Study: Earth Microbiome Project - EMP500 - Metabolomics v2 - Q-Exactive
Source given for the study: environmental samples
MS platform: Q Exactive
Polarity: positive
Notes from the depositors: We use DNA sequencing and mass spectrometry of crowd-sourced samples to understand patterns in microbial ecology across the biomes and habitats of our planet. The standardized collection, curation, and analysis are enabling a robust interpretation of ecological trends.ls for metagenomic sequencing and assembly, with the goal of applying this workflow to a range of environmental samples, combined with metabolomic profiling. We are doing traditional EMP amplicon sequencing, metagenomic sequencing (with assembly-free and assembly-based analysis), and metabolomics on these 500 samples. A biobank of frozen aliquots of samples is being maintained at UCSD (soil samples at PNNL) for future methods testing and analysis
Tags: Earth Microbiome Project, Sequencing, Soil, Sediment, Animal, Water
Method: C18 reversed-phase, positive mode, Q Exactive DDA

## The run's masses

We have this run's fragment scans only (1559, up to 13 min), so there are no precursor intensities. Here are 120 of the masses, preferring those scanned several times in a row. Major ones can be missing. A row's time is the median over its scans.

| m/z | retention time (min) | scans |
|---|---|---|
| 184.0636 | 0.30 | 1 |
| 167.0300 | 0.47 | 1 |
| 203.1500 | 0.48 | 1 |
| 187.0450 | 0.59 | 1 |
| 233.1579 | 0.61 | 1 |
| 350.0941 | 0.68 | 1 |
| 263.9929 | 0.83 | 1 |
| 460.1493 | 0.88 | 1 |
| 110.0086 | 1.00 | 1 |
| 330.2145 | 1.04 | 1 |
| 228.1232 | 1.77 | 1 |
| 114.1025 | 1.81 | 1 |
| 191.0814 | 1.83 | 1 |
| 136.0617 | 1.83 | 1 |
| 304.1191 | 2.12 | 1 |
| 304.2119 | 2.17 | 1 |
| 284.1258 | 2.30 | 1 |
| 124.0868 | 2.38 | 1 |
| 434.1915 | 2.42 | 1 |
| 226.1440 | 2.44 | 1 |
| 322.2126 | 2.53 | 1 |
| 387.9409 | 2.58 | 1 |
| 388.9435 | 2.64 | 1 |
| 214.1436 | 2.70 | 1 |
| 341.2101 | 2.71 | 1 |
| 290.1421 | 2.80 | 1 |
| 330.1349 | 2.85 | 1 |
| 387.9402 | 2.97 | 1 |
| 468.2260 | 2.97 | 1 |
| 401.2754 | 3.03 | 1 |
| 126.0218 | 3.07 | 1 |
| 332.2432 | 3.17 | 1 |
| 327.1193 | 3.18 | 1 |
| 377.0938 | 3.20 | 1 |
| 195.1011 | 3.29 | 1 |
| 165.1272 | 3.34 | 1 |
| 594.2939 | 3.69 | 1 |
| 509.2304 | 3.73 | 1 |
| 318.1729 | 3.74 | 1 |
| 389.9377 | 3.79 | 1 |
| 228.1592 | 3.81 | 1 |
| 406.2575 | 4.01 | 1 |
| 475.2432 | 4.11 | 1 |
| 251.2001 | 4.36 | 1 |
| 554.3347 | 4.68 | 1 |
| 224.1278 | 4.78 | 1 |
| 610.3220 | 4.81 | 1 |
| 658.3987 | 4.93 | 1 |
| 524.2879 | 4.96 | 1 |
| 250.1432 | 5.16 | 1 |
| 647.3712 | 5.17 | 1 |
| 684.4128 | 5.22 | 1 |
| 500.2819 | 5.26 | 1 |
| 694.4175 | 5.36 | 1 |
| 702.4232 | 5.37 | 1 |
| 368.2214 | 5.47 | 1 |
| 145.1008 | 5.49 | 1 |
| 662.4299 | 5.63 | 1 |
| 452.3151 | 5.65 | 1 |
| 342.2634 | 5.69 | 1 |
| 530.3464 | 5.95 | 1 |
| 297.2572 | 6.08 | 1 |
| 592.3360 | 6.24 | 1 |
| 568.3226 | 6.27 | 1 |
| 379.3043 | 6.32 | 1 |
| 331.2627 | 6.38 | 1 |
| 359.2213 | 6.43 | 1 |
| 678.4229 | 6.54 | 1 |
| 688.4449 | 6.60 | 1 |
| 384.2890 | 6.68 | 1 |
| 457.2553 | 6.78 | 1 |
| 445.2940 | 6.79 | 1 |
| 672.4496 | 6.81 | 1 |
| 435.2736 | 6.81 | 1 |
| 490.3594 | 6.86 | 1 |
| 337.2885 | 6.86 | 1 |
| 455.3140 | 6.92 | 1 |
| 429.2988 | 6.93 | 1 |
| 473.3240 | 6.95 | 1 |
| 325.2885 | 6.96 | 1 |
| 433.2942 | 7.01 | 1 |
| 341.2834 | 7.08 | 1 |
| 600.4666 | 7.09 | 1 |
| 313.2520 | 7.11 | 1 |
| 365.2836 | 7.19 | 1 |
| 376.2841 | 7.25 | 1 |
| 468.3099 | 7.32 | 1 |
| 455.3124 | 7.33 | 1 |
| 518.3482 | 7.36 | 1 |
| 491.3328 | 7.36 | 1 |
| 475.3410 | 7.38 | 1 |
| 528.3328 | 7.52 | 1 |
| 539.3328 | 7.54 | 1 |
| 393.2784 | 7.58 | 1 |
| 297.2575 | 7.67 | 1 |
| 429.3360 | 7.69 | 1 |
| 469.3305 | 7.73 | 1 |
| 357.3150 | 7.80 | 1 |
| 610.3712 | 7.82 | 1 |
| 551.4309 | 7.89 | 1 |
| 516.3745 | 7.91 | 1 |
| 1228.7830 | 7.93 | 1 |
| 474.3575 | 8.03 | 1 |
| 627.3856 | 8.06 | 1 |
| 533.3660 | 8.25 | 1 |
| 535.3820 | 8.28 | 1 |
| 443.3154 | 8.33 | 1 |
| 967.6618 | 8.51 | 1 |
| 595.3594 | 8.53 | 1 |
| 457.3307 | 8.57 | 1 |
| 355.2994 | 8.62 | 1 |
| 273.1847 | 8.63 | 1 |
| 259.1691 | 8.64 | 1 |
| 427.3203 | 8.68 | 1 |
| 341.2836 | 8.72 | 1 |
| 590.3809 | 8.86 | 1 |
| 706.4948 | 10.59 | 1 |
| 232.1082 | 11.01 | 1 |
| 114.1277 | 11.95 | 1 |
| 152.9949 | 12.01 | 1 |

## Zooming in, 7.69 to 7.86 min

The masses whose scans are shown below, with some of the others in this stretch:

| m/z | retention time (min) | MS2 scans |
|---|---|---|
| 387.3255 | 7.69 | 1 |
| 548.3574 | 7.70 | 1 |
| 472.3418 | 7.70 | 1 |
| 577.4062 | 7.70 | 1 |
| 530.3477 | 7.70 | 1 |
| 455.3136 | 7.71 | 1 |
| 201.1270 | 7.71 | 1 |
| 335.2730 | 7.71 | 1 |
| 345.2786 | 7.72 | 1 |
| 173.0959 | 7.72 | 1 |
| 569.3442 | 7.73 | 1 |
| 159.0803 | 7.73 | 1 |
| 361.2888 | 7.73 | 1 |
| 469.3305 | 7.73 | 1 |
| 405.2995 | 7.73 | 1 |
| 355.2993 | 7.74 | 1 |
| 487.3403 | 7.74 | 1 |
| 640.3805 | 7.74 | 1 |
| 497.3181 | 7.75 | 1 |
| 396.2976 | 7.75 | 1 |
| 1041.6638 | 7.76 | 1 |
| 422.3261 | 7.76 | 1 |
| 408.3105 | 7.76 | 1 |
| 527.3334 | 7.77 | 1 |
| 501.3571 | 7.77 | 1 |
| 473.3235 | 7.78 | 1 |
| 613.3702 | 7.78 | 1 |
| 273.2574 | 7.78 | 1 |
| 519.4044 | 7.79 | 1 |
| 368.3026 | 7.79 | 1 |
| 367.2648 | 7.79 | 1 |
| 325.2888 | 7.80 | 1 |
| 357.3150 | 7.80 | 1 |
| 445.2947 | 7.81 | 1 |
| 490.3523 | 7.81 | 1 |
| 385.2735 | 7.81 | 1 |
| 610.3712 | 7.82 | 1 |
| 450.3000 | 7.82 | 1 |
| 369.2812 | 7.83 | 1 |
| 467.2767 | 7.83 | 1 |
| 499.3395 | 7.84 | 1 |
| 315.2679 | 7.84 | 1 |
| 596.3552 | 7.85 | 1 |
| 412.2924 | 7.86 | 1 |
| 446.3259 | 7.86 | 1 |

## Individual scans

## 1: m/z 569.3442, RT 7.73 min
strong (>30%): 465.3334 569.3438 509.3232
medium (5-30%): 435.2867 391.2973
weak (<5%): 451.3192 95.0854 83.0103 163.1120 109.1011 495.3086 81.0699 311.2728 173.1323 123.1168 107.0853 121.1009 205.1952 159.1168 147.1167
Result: C32H50NaO7+; most likely C32H50O7 as [M+Na]+. No structure assigned. Confidence 0.97.
Peaks: m/z 569.3438 C32H50NaO7+ precursor; m/z 509.3232 C30H46NaO5+; m/z 465.3334 C29H46NaO3+; m/z 435.2867 C27H40NaO3+; m/z 391.2973 C26H40NaO+; m/z 95.0854 C7H11+; m/z 83.0103 C2H4NaO2+

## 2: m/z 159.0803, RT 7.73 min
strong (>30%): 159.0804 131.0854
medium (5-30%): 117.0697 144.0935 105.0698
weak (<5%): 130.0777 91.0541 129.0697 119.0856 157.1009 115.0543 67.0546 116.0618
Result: Ion formula C11H11O+; adduct and structure open. Confidence 0.99.
Peaks: m/z 159.0804 C11H11O+ precursor; m/z 131.0854 C10H11+; m/z 130.0777 C10H10+•; m/z 129.0697 C10H9+; m/z 117.0697 C9H9+; m/z 105.0698 C8H9+; m/z 91.0541 C7H7+

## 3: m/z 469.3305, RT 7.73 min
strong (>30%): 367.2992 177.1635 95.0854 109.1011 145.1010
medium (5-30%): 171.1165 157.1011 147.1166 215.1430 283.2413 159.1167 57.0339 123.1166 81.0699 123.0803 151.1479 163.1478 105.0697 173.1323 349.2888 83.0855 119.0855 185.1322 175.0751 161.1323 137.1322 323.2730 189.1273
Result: Ion formula C30H45O4+; adduct and structure open. Confidence 1.00.
Peaks: m/z 367.2992 C26H39O+; m/z 349.2888 C26H37+; m/z 323.2730 C24H35+; m/z 283.2413 C21H31+; m/z 215.1430 C15H19O+; m/z 189.1273 C13H17O+; m/z 185.1322 C14H17+; m/z 177.1635 C13H21+; m/z 175.0751 C11H11O2+; m/z 173.1323 C13H17+; m/z 171.1165 C13H15+; m/z 163.1478 C12H19+; m/z 161.1323 C12H17+; m/z 159.1167 C12H15+; m/z 157.1011 C12H13+; m/z 151.1479 C11H19+; m/z 147.1166 C11H15+; m/z 145.1010 C11H13+; m/z 137.1322 C10H17+; m/z 123.0803 C8H11O+; m/z 119.0855 C9H11+; m/z 109.1011 C8H13+; m/z 105.0697 C8H9+; m/z 95.0854 C7H11+; m/z 83.0855 C6H11+; m/z 81.0699 C6H9+; m/z 57.0339 C3H5O+

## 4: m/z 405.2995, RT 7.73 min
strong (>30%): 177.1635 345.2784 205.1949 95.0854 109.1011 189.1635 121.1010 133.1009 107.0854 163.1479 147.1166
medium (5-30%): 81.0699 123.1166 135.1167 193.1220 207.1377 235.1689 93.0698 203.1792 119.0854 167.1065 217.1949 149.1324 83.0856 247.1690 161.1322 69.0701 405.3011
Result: Ion formula C25H41O4+; adduct and structure open. Confidence 1.00.
Peaks: m/z 405.3011 C25H41O4+ precursor; m/z 345.2784 C23H37O2+; m/z 247.1690 C16H23O2+; m/z 235.1689 C15H23O2+; m/z 217.1949 C16H25+; m/z 207.1377 C13H19O2+; m/z 205.1949 C15H25+; m/z 203.1792 C15H23+; m/z 193.1220 C12H17O2+; m/z 189.1635 C14H21+; m/z 177.1635 C13H21+; m/z 167.1065 C10H15O2+; m/z 163.1479 C12H19+; m/z 161.1322 C12H17+; m/z 149.1324 C11H17+; m/z 147.1166 C11H15+; m/z 119.0854 C9H11+; m/z 109.1011 C8H13+; m/z 107.0854 C8H11+; m/z 95.0854 C7H11+; m/z 93.0698 C7H9+; m/z 83.0856 C6H11+; m/z 81.0699 C6H9+; m/z 69.0701 C5H9+

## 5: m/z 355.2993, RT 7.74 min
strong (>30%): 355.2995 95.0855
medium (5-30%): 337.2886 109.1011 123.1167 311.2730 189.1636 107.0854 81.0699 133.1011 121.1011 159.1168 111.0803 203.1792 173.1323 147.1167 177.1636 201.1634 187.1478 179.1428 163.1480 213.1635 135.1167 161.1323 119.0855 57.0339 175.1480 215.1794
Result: Ion formula C25H39O+; adduct and structure open. Confidence 1.00.
Peaks: m/z 355.2995 C25H39O+ precursor; m/z 337.2886 C25H37+; m/z 311.2730 C23H35+; m/z 215.1794 C16H23+; m/z 213.1635 C16H21+; m/z 203.1792 C15H23+; m/z 201.1634 C15H21+; m/z 189.1636 C14H21+; m/z 187.1478 C14H19+; m/z 179.1428 C12H19O+; m/z 177.1636 C13H21+; m/z 175.1480 C13H19+; m/z 173.1323 C13H17+; m/z 163.1480 C12H19+; m/z 161.1323 C12H17+; m/z 159.1168 C12H15+; m/z 147.1167 C11H15+; m/z 119.0855 C9H11+; m/z 111.0803 C7H11O+; m/z 109.1011 C8H13+; m/z 107.0854 C8H11+; m/z 95.0855 C7H11+; m/z 81.0699 C6H9+; m/z 57.0339 C3H5O+

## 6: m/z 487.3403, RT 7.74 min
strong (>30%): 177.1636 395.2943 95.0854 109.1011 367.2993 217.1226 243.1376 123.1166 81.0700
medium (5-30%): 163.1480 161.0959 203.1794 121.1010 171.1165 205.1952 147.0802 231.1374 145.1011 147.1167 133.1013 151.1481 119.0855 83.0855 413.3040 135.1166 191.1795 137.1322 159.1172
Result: C30H47O5+; most likely C30H46O5 as [M+H]+. No structure assigned. Confidence 0.93.
Peaks: m/z 413.3040 C27H41O3+; m/z 395.2943 C27H39O2+; m/z 367.2993 C26H39O+; m/z 243.1376 C16H19O2+; m/z 231.1374 C15H19O2+; m/z 217.1226 C14H17O2+; m/z 205.1952 C15H25+; m/z 203.1794 C15H23+; m/z 191.1795 C14H23+; m/z 177.1636 C13H21+; m/z 171.1165 C13H15+; m/z 163.1480 C12H19+; m/z 161.0959 C11H13O+; m/z 159.1172 C12H15+; m/z 151.1481 C11H19+; m/z 147.1167 C11H15+; m/z 147.0802 C10H11O+; m/z 145.1011 C11H13+; m/z 137.1322 C10H17+; m/z 119.0855 C9H11+; m/z 109.1011 C8H13+; m/z 95.0854 C7H11+; m/z 83.0855 C6H11+; m/z 81.0700 C6H9+

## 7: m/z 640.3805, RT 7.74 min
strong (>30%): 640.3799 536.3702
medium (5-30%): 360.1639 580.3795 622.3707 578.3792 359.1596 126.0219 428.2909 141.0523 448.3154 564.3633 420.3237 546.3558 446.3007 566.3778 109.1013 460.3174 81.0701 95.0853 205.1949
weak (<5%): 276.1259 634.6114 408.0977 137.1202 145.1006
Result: Best ion formula, uncertain: C35H55NNaO8+. Confidence 0.59.
Peaks: m/z 640.3799 C35H55NNaO8+ precursor; m/z 622.3707 C35H53NNaO7+; m/z 578.3792 C34H53NNaO5+; m/z 536.3702 C32H51NNaO4+; m/z 460.3174 C29H43NNaO2+; m/z 446.3007 C28H41NNaO2+; m/z 428.2909 C28H39NNaO+; m/z 420.3237 C27H43NNaO+; m/z 360.1639 C16H26NO8+; m/z 205.1949 C15H25+; m/z 145.1006 C11H13+; m/z 141.0523 C5H10NaO3+; m/z 109.1013 C8H13+; m/z 95.0853 C7H11+; m/z 81.0701 C6H9+

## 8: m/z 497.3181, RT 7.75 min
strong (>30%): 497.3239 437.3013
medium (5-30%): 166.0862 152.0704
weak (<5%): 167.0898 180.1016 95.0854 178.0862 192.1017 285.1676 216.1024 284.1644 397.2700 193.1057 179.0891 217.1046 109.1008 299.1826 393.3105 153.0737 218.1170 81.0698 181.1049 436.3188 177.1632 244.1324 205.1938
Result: By mass alone: 152.0704 C8H10NO2+, 95.0854 C7H11+. Formula: undetermined. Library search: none.

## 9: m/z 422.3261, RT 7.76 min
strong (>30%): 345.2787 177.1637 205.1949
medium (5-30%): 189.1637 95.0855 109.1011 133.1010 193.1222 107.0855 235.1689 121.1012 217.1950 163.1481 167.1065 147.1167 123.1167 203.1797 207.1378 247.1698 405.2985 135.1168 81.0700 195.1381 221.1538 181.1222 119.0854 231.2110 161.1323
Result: Ion formula C25H44NO4+; adduct and structure open. Confidence 0.99.
Peaks: m/z 405.2985 C25H41O4+; m/z 345.2787 C23H37O2+; m/z 247.1698 C16H23O2+; m/z 235.1689 C15H23O2+; m/z 231.2110 C17H27+; m/z 221.1538 C14H21O2+; m/z 217.1950 C16H25+; m/z 207.1378 C13H19O2+; m/z 205.1949 C15H25+; m/z 203.1797 C15H23+; m/z 195.1381 C12H19O2+; m/z 193.1222 C12H17O2+; m/z 189.1637 C14H21+; m/z 181.1222 C11H17O2+; m/z 177.1637 C13H21+; m/z 167.1065 C10H15O2+; m/z 163.1481 C12H19+; m/z 161.1323 C12H17+; m/z 147.1167 C11H15+; m/z 119.0854 C9H11+; m/z 109.1011 C8H13+; m/z 107.0855 C8H11+; m/z 95.0855 C7H11+; m/z 81.0700 C6H9+

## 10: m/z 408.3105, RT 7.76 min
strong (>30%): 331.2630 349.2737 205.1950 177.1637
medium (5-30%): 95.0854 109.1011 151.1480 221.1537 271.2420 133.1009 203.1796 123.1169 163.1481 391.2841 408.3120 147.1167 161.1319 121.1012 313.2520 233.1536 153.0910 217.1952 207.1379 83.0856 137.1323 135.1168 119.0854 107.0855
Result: C24H42NO4+; most likely C24H38O4 as [M+NH4]+. No structure assigned. Confidence 0.97.
Peaks: m/z 408.3120 C24H42NO4+ precursor; m/z 391.2841 C24H39O4+; m/z 349.2737 C22H37O3+; m/z 331.2630 C22H35O2+; m/z 313.2520 C22H33O+; m/z 271.2420 C20H31+; m/z 233.1536 C15H21O2+; m/z 221.1537 C14H21O2+; m/z 217.1952 C16H25+; m/z 207.1379 C13H19O2+; m/z 205.1950 C15H25+; m/z 203.1796 C15H23+; m/z 177.1637 C13H21+; m/z 163.1481 C12H19+; m/z 161.1319 C12H17+; m/z 153.0910 C9H13O2+; m/z 151.1480 C11H19+; m/z 147.1167 C11H15+; m/z 137.1323 C10H17+; m/z 119.0854 C9H11+; m/z 109.1011 C8H13+; m/z 107.0855 C8H11+; m/z 95.0854 C7H11+; m/z 83.0856 C6H11+

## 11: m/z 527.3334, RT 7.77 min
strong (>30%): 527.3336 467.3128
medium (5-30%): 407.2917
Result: C30H48NaO6+; most likely C30H48O6 as [M+Na]+. No structure assigned. Confidence 0.99.
Peaks: m/z 527.3336 C30H48NaO6+ precursor; m/z 467.3128 C28H44NaO4+; m/z 407.2917 C26H40NaO2+
Candidates for C30H48O6 [M+Na]+, with the chance of each: CC(=O)OCCCC(C)C1CCC2C3CC(OC(C)=O)C4CC(OC(C)=O)CCC4(C)C3CCC12C (0.15); CCOC(=O)CCC(C)C1CCC2C3CC(OC(C)=O)C4CC(OC(C)=O)CCC4(C)C3CCC12C (0.12); CCOC(=O)CCC(C)C1CCC2C3C(OC(C)=O)CC4CC(OC(C)=O)CCC4(C)C3CCC12C (0.04); not listed (0.69)

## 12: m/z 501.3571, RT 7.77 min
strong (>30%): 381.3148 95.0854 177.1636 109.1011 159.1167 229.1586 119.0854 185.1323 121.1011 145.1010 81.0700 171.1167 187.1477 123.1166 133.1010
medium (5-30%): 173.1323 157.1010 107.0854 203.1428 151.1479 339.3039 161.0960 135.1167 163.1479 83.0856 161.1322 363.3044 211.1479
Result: Ion formula C31H49O5+; adduct and structure open. Confidence 1.00.
Peaks: m/z 381.3148 C27H41O+; m/z 363.3044 C27H39+; m/z 339.3039 C25H39+; m/z 229.1586 C16H21O+; m/z 211.1479 C16H19+; m/z 203.1428 C14H19O+; m/z 187.1477 C14H19+; m/z 185.1323 C14H17+; m/z 177.1636 C13H21+; m/z 173.1323 C13H17+; m/z 171.1167 C13H15+; m/z 163.1479 C12H19+; m/z 161.1322 C12H17+; m/z 161.0960 C11H13O+; m/z 159.1167 C12H15+; m/z 157.1010 C12H13+; m/z 151.1479 C11H19+; m/z 145.1010 C11H13+; m/z 119.0854 C9H11+; m/z 109.1011 C8H13+; m/z 107.0854 C8H11+; m/z 95.0854 C7H11+; m/z 83.0856 C6H11+; m/z 81.0700 C6H9+

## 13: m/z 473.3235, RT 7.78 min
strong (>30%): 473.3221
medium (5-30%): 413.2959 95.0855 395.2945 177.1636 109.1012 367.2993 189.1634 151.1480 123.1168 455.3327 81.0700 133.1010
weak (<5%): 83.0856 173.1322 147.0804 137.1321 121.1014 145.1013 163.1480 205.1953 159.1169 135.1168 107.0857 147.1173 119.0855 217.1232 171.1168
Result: By mass alone: 173.1322 C13H17+, 171.1168 C13H15+, 163.1480 C12H19+, 159.1169 C12H15+, 151.1480 C11H19+, 147.1173 C11H15+, 145.1013 C11H13+, 137.1321 C10H17+, 119.0855 C9H11+, 109.1012 C8H13+, 107.0857 C8H11+, 95.0855 C7H11+, 83.0856 C6H11+, 81.0700 C6H9+. Formula: undetermined. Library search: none.

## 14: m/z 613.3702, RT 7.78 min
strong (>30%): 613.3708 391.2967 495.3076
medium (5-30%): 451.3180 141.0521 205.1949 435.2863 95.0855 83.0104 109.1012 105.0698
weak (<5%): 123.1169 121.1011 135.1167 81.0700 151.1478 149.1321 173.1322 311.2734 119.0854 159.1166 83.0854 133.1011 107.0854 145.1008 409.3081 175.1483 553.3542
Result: Tentatively CCC(O)CC(=O)OC1CC2C3(C)CCC4C(C)(CC)CCCC4(C)C3CC(OC(C)=O)C2(C)C(C(=O)O)C1C(C)=O or a related isomer (C34H54O8, [M+Na]+). Confidence 0.50.
Peaks: m/z 613.3708 C34H54NaO8+ precursor; m/z 495.3076 C29H44NaO5+; m/z 451.3180 C28H44NaO3+; m/z 435.2863 C27H40NaO3+; m/z 391.2967 C26H40NaO+; m/z 311.2734 C23H35+; m/z 205.1949 C15H25+; m/z 173.1322 C13H17+; m/z 159.1166 C12H15+; m/z 151.1478 C11H19+; m/z 149.1321 C11H17+; m/z 141.0521 C5H10NaO3+; m/z 119.0854 C9H11+; m/z 109.1012 C8H13+; m/z 107.0854 C8H11+; m/z 105.0698 C8H9+; m/z 95.0855 C7H11+; m/z 83.0854 C6H11+; m/z 83.0104 C2H4NaO2+; m/z 81.0700 C6H9+

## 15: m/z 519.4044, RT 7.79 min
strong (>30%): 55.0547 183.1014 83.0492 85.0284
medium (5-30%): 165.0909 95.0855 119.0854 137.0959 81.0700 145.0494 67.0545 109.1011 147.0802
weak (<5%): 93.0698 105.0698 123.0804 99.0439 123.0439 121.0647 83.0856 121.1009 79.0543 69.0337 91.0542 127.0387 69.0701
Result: Ion formula C32H55O5+; adduct and structure open. Confidence 0.93.
Peaks: m/z 183.1014 C10H15O3+; m/z 165.0909 C10H13O2+; m/z 147.0802 C10H11O+; m/z 145.0494 C6H9O4+; m/z 137.0959 C9H13O+; m/z 123.0804 C8H11O+; m/z 119.0854 C9H11+; m/z 109.1011 C8H13+; m/z 105.0698 C8H9+; m/z 95.0855 C7H11+; m/z 93.0698 C7H9+; m/z 85.0284 C4H5O2+; m/z 83.0492 C5H7O+; m/z 81.0700 C6H9+; m/z 67.0545 C5H7+; m/z 55.0547 C4H7+

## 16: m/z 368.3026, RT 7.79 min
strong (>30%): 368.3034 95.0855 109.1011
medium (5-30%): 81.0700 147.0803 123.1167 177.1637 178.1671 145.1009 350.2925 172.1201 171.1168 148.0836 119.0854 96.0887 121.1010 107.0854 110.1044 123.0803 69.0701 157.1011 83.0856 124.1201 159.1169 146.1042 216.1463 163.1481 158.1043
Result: Precursor loses H2O to 350.2925. By mass alone: 163.1481 C12H19+, 159.1169 C12H15+, 157.1011 C12H13+, 145.1009 C11H13+, 123.0803 C8H11O+, 119.0854 C9H11+, 109.1011 C8H13+, 107.0854 C8H11+, 95.0855 C7H11+, 83.0856 C6H11+, 81.0700 C6H9+, 69.0701 C5H9+. Formula: undetermined. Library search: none.

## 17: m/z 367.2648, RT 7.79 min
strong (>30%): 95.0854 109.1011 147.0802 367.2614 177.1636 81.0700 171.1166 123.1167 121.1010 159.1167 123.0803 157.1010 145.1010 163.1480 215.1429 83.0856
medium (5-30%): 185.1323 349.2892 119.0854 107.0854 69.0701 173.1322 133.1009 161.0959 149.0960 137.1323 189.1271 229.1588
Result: Best ion formula, uncertain: C25H35O2+. Confidence 0.60.
Peaks: m/z 367.2614 C25H35O2+ precursor; m/z 229.1588 C16H21O+; m/z 215.1429 C15H19O+; m/z 189.1271 C13H17O+; m/z 185.1323 C14H17+; m/z 177.1636 C13H21+; m/z 173.1322 C13H17+; m/z 171.1166 C13H15+; m/z 163.1480 C12H19+; m/z 161.0959 C11H13O+; m/z 159.1167 C12H15+; m/z 157.1010 C12H13+; m/z 149.0960 C10H13O+; m/z 147.0802 C10H11O+; m/z 145.1010 C11H13+; m/z 137.1323 C10H17+; m/z 123.0803 C8H11O+; m/z 119.0854 C9H11+; m/z 109.1011 C8H13+; m/z 107.0854 C8H11+; m/z 95.0854 C7H11+; m/z 83.0856 C6H11+; m/z 81.0700 C6H9+; m/z 69.0701 C5H9+

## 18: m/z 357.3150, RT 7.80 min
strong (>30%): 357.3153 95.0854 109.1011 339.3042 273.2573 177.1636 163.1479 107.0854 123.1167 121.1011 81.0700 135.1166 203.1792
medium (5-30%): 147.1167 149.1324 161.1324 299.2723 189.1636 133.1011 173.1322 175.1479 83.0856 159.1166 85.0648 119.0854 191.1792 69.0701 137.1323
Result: Ion formula C25H41O+; adduct and structure open. Confidence 0.99.
Peaks: m/z 357.3153 C25H41O+ precursor; m/z 339.3042 C25H39+; m/z 299.2723 C22H35+; m/z 273.2573 C20H33+; m/z 203.1792 C15H23+; m/z 191.1792 C14H23+; m/z 189.1636 C14H21+; m/z 177.1636 C13H21+; m/z 175.1479 C13H19+; m/z 173.1322 C13H17+; m/z 163.1479 C12H19+; m/z 161.1324 C12H17+; m/z 159.1166 C12H15+; m/z 149.1324 C11H17+; m/z 147.1167 C11H15+; m/z 137.1323 C10H17+; m/z 119.0854 C9H11+; m/z 109.1011 C8H13+; m/z 107.0854 C8H11+; m/z 95.0854 C7H11+; m/z 85.0648 C5H9O+; m/z 83.0856 C6H11+; m/z 81.0700 C6H9+; m/z 69.0701 C5H9+

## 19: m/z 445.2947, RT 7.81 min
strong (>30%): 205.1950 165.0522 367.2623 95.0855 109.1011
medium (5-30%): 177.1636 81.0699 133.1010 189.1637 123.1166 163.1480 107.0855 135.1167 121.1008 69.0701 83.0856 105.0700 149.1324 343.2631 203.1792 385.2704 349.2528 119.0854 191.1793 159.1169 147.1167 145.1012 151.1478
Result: Ion formula C27H41O5+; adduct and structure open. Confidence 1.00.
Peaks: m/z 367.2623 C25H35O2+; m/z 349.2528 C25H33O+; m/z 343.2631 C23H35O2+; m/z 205.1950 C15H25+; m/z 203.1792 C15H23+; m/z 191.1793 C14H23+; m/z 189.1637 C14H21+; m/z 177.1636 C13H21+; m/z 163.1480 C12H19+; m/z 159.1169 C12H15+; m/z 151.1478 C11H19+; m/z 149.1324 C11H17+; m/z 147.1167 C11H15+; m/z 145.1012 C11H13+; m/z 119.0854 C9H11+; m/z 109.1011 C8H13+; m/z 107.0855 C8H11+; m/z 105.0700 C8H9+; m/z 95.0855 C7H11+; m/z 83.0856 C6H11+; m/z 81.0699 C6H9+; m/z 69.0701 C5H9+

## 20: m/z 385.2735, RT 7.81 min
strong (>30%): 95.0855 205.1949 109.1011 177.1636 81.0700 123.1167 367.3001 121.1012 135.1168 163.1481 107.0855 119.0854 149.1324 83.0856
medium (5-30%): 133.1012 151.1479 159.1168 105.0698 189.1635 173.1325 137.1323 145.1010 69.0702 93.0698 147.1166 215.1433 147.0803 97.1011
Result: Ion formula C25H37O3+; adduct and structure open. Confidence 1.00.
Peaks: m/z 215.1433 C15H19O+; m/z 205.1949 C15H25+; m/z 189.1635 C14H21+; m/z 177.1636 C13H21+; m/z 173.1325 C13H17+; m/z 163.1481 C12H19+; m/z 159.1168 C12H15+; m/z 151.1479 C11H19+; m/z 149.1324 C11H17+; m/z 147.1166 C11H15+; m/z 147.0803 C10H11O+; m/z 145.1010 C11H13+; m/z 137.1323 C10H17+; m/z 119.0854 C9H11+; m/z 109.1011 C8H13+; m/z 107.0855 C8H11+; m/z 105.0698 C8H9+; m/z 97.1011 C7H13+; m/z 95.0855 C7H11+; m/z 93.0698 C7H9+; m/z 83.0856 C6H11+; m/z 81.0700 C6H9+; m/z 69.0702 C5H9+

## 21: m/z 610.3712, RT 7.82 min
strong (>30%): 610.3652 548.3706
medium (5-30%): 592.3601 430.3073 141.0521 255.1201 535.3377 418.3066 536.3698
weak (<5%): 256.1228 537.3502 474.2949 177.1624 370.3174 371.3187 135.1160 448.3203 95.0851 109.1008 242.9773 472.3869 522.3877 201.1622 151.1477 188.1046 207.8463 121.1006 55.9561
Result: Precursor loses H2O to 592.3601, C2H2O3 to 536.3698, C2H5NO2 to 535.3377, C6H12O6 to 430.3073. Ranked ion formulas (unconfirmed): C34H53NNaO7+ 0.64. Top candidate: [M+Na]+ of C34H53NO7. Under C34H53NNaO7+: fragments: 592.3601 C34H51NNaO6+, 548.3706 C33H51NNaO4+, 536.3698 C32H51NNaO4+, 535.3377 C32H48NaO5+, 448.3203 C30H42NO2+, 430.3073 C28H41NNaO+, 418.3066 C27H41NNaO+, 255.1201 C11H20NaO5+, 188.1046 C10H15NNaO+, 151.1477 C11H19+, 141.0521 C5H10NaO3+, 109.1008 C8H13+, 95.0851 C7H11+. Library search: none.

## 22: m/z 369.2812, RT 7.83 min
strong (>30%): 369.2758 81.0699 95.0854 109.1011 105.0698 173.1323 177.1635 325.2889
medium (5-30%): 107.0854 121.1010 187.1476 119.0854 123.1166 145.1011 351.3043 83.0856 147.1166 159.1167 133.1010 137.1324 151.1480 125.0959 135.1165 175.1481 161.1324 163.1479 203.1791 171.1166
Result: By mass alone: 163.1479 C12H19+, 161.1324 C12H17+, 159.1167 C12H15+, 151.1480 C11H19+, 147.1166 C11H15+, 145.1011 C11H13+, 137.1324 C10H17+, 125.0959 C8H13O+, 119.0854 C9H11+, 109.1011 C8H13+, 107.0854 C8H11+, 105.0698 C8H9+, 95.0854 C7H11+, 83.0856 C6H11+, 81.0699 C6H9+. Ranked ion formulas (unconfirmed): C22H41O2S+ 0.26. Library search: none.

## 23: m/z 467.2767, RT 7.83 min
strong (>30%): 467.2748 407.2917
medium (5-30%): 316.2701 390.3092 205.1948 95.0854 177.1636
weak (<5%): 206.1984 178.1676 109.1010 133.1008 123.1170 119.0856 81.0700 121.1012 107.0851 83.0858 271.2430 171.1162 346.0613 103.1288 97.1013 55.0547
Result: C27H40NaO5+; most likely C27H40O5 as [M+Na]+. No structure assigned. Confidence 0.74. Likely class: Prenol lipids. Another ion of the same compound would help confirm this.
Peaks: m/z 467.2748 C27H40NaO5+ precursor; m/z 205.1948 C15H25+; m/z 177.1636 C13H21+; m/z 171.1162 C13H15+; m/z 119.0856 C9H11+; m/z 109.1010 C8H13+; m/z 107.0851 C8H11+; m/z 97.1013 C7H13+; m/z 95.0854 C7H11+; m/z 83.0858 C6H11+; m/z 81.0700 C6H9+; m/z 55.0547 C4H7+

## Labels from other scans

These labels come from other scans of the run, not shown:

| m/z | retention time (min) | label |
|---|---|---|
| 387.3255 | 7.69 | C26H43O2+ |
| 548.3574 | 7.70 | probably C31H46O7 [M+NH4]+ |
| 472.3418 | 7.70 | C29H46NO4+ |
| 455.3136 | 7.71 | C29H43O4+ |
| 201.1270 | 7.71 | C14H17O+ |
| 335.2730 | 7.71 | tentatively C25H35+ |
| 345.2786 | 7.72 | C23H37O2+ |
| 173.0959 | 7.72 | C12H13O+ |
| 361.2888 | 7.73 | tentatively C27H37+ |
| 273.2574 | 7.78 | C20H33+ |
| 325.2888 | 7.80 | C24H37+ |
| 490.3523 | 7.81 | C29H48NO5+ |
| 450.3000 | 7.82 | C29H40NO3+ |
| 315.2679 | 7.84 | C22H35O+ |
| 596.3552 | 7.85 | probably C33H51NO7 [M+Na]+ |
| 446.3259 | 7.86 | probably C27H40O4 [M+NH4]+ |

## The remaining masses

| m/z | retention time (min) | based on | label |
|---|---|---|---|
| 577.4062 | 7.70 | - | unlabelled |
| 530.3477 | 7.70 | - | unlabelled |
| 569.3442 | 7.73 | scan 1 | probably C32H50O7 [M+Na]+ |
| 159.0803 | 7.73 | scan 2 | C11H11O+ |
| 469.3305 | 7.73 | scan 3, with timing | probably [M+H-H2O]+ of the molecule that gives 487.3403 (C30H46O5) |
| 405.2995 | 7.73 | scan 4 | C25H41O4+ |
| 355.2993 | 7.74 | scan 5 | C25H39O+ |
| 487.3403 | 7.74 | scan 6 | probably C30H46O5 [M+H]+ |
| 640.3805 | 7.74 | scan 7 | tentatively C35H55NNaO8+ |
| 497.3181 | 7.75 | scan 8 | unlabelled |
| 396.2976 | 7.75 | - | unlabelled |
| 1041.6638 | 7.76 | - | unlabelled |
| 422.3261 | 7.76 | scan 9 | C25H44NO4+ |
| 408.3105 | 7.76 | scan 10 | probably C24H38O4 [M+NH4]+ |
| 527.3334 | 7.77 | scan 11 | probably C30H48O6 [M+Na]+ |
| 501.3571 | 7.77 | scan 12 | C31H49O5+ |
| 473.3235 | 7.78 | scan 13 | unlabelled |
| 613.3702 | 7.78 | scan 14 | tentatively CCC(O)CC(=O)OC1CC2C3(C)CCC4C(C)(CC)CCCC4(C)C3CC(OC(C)=O)C2(C)C(C(=O)O)C1C(C)=O or an isomer, C34H54O8 [M+Na]+ |
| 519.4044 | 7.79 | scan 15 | C32H55O5+ |
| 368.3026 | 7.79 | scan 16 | unlabelled |
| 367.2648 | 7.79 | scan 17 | tentatively C25H35O2+ |
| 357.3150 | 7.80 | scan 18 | C25H41O+ |
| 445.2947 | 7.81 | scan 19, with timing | probably [M+H]+ of the molecule that gives 467.2767 (C27H40O5) |
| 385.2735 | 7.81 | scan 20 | C25H37O3+ |
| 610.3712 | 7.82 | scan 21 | unlabelled |
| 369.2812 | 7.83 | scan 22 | unlabelled |
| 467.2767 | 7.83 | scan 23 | probably C27H40O5 [M+Na]+ |
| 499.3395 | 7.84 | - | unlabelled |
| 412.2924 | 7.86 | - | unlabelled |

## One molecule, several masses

- At 7.74 min, 2 masses probably come from one molecule, C30H46O5: 487.3403 [M+H]+ and 469.3305 [M+H-H2O]+.
- At 7.83 min, 2 masses probably come from one molecule, C27H40O5: 467.2767 [M+Na]+ and 445.2947 [M+H]+.